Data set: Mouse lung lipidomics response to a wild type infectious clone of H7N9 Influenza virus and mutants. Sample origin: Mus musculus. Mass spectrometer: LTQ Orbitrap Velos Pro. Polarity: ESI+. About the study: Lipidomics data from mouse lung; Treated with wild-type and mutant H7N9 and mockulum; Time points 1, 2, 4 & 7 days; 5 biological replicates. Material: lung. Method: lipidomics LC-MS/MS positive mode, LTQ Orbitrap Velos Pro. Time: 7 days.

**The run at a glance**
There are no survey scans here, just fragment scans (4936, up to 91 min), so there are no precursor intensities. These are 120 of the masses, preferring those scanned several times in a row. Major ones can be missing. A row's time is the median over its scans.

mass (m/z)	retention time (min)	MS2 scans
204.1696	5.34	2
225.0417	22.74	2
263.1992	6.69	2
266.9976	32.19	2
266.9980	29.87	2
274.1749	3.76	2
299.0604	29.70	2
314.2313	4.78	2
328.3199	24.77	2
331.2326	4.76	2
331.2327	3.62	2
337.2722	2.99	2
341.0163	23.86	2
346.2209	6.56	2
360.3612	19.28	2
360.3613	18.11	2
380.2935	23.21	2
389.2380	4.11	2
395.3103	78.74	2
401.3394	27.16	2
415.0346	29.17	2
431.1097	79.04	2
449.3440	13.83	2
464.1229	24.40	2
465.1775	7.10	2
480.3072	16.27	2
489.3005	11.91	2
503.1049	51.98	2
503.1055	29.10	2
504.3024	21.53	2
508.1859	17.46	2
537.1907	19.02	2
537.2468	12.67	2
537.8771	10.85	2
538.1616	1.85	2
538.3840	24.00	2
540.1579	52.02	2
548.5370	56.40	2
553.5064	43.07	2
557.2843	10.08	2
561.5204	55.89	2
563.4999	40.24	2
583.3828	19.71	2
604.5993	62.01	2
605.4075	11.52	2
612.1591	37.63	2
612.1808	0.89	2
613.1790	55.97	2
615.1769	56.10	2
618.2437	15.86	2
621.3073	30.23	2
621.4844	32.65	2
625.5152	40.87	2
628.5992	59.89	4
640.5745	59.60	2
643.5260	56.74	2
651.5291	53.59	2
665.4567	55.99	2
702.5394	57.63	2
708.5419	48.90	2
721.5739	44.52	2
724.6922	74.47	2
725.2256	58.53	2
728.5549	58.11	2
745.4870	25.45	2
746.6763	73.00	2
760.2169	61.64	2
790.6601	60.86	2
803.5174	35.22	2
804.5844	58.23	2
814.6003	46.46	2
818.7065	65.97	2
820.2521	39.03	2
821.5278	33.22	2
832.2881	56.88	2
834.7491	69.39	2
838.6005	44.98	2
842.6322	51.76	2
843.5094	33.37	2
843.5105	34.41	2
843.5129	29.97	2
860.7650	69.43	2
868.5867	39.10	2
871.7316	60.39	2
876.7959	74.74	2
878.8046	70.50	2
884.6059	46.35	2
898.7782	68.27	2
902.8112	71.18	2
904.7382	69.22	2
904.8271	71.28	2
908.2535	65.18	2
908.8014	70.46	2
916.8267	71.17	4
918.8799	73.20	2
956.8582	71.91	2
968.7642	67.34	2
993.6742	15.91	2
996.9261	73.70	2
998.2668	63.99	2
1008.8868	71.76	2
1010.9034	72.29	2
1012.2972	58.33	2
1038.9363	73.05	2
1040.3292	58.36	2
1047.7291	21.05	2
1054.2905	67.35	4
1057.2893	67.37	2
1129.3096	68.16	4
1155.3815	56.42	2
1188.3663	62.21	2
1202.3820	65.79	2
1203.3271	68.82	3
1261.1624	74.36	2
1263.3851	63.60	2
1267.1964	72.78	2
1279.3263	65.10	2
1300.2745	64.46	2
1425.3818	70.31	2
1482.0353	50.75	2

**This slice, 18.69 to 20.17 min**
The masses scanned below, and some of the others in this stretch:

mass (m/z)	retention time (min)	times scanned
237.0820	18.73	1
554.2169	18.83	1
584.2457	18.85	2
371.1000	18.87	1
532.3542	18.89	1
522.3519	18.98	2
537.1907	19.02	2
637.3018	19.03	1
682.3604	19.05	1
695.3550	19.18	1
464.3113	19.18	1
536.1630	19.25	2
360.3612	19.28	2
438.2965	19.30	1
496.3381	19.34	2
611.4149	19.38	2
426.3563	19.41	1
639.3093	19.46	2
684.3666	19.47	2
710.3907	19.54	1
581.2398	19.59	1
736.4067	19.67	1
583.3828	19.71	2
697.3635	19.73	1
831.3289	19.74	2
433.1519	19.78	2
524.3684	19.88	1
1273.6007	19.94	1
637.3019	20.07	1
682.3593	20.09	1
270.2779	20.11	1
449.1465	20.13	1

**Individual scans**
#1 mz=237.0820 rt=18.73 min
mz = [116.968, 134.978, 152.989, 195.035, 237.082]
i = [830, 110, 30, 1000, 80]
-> Reads as inorganic or metal-containing ion.

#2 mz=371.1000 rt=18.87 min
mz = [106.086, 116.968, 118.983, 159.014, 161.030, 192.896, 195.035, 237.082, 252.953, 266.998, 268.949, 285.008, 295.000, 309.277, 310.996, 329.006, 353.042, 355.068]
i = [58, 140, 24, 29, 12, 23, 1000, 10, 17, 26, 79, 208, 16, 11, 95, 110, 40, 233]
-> Reads as siloxane background ion. This scan alone may not settle the call.

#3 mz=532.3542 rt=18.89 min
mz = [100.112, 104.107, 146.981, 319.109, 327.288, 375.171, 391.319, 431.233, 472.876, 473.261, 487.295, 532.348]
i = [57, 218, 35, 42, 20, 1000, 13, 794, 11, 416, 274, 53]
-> Low-mass fragments fit 104.107 C5H14NO+, 100.112 C6H14N+.

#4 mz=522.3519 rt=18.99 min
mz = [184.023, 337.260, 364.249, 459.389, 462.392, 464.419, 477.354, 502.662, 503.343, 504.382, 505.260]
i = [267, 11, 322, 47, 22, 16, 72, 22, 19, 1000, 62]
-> Best ion formula, uncertain: C26H53NO7P+. Much of the strong signal is not assigned to this ion.

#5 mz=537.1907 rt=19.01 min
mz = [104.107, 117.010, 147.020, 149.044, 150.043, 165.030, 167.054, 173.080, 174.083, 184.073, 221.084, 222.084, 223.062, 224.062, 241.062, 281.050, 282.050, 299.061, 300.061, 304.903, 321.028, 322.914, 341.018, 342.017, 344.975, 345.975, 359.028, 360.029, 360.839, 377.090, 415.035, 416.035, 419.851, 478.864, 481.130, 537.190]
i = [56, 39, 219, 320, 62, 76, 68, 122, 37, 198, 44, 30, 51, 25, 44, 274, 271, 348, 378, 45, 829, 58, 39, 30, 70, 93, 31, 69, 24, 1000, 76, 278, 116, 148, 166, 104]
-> Losses from the precursor: C4H8 to 481.130. Low-mass fragments fit 104.107 C5H14NO+.

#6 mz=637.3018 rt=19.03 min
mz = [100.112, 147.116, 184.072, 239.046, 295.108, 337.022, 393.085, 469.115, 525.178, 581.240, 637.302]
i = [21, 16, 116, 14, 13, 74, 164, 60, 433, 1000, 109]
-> Losses from the precursor: C4H8 to 581.240. Ranked ion formulas (unconfirmed): C27H50NaO15+, score 0.12.

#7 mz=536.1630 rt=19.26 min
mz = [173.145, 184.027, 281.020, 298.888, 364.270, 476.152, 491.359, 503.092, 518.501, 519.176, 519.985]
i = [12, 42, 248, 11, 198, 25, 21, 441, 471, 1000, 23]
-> Reads as siloxane background ion. This scan alone may not settle the call.

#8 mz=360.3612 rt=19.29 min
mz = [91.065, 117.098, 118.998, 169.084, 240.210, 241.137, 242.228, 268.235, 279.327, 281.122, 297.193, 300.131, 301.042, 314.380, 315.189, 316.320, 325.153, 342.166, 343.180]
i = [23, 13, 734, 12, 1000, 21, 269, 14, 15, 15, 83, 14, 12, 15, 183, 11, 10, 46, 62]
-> Ion formula C25H46N+; adduct and structure open. This scan alone may not settle the call. Much of the strong signal is not assigned to this ion.

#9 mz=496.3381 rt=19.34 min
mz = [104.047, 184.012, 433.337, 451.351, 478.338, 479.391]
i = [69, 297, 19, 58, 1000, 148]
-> Ion formula C24H51NO7P+; adduct and structure open. This scan alone may not settle the call. Much of the strong signal is not assigned to this ion.

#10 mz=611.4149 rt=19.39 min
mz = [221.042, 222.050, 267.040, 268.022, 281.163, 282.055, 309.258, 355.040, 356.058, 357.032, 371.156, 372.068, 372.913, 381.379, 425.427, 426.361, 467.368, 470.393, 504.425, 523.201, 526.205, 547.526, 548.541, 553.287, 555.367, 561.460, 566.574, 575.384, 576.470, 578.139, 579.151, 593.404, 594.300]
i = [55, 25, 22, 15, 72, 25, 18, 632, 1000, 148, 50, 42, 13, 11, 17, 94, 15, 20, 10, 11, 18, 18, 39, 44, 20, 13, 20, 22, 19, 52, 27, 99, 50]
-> Reads as siloxane background ion. This scan alone may not settle the call.

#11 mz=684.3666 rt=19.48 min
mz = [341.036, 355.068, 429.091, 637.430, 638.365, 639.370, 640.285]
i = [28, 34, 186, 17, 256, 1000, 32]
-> Reads as siloxane background ion. This scan alone may not settle the call.

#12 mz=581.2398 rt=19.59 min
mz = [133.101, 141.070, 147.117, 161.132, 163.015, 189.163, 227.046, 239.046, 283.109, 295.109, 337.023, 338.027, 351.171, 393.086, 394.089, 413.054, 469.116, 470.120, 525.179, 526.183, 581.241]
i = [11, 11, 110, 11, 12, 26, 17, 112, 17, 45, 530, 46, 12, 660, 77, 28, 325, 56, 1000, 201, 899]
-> Losses from the precursor: C4H8 to 525.179. Low-mass fragments fit 147.117 C11H15+.

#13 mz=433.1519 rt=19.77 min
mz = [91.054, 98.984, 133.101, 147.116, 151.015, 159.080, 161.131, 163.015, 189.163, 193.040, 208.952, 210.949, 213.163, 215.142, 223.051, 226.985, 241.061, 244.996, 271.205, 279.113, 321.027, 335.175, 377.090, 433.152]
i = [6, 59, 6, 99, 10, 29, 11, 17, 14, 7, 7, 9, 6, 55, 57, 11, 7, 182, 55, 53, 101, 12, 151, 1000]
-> Losses from the precursor: C4H8 to 377.090. Low-mass fragments fit 161.131 C12H17+, 147.116 C11H15+.

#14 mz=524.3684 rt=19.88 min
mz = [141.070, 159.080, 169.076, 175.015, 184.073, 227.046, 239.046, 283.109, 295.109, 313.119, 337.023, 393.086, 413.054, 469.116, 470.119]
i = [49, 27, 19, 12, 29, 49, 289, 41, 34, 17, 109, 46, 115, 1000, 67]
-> Ion formula C26H55NO7P+; adduct and structure open. Much of the strong signal is not assigned to this ion.

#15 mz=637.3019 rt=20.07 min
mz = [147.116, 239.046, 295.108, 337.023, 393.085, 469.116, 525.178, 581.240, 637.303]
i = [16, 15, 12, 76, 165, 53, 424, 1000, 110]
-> Losses from the precursor: C4H8 to 581.240. Ranked ion formulas (unconfirmed): C27H50NaO15+, score 0.39.

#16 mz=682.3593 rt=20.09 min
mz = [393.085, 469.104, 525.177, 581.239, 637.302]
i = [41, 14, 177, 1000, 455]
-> Losses from the precursor: C2H7N to 637.302. Ranked ion formulas (unconfirmed): C31H56NO15+, score 0.38.

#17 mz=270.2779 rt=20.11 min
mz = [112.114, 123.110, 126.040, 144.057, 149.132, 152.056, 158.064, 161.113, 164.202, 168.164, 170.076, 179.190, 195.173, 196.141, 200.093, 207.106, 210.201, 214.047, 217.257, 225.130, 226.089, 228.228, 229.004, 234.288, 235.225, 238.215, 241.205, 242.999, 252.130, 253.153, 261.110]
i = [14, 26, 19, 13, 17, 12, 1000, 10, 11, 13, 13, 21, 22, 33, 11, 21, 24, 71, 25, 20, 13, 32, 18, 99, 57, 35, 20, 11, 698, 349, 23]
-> Best ion formula, uncertain: C17H36NO+. Much of the strong signal is not assigned to this ion.

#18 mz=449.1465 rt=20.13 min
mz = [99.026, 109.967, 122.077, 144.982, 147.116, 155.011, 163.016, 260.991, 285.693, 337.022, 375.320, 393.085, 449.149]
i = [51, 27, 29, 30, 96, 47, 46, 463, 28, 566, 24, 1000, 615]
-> Losses from the precursor: C4H8 to 393.085. Low-mass fragments fit 147.116 C11H15+. Ranked ion formulas (unconfirmed): C20H25N4O6S+, score 0.37.

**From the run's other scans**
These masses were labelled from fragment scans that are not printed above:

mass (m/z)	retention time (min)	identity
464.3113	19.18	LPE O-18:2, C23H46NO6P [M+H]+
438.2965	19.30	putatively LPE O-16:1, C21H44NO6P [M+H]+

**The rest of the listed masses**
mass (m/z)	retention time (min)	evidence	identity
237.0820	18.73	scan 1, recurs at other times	probably an inorganic or metal-containing ion (perhaps background, or a peak's tail)
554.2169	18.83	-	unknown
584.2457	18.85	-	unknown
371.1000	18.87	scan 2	probably a siloxane background ion
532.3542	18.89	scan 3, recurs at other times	unknown (perhaps background, or a peak's tail)
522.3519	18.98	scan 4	tentatively C26H53NO7P+ (the spectrum may be mixed)
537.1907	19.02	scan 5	unknown
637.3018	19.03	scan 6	unknown
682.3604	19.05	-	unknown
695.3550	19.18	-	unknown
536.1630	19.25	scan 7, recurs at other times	probably a siloxane background ion (perhaps background, or a peak's tail)
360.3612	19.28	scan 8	probably C25H46N+ (the spectrum may be mixed)
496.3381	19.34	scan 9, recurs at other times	probably C24H51NO7P+ (the spectrum may be mixed) (perhaps background, or a peak's tail)
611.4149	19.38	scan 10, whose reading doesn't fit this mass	unknown
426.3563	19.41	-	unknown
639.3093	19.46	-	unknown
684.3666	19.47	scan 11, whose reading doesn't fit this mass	unknown
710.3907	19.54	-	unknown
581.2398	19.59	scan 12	unknown
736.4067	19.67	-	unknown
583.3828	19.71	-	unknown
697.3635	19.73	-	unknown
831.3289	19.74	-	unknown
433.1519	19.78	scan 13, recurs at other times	unknown (perhaps background, or a peak's tail)
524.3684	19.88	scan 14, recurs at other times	probably C26H55NO7P+ (the spectrum may be mixed) (perhaps background, or a peak's tail)
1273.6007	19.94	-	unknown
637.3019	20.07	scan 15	unknown
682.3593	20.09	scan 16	unknown
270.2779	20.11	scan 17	tentatively C17H36NO+ (the spectrum may be mixed)
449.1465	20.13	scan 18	unknown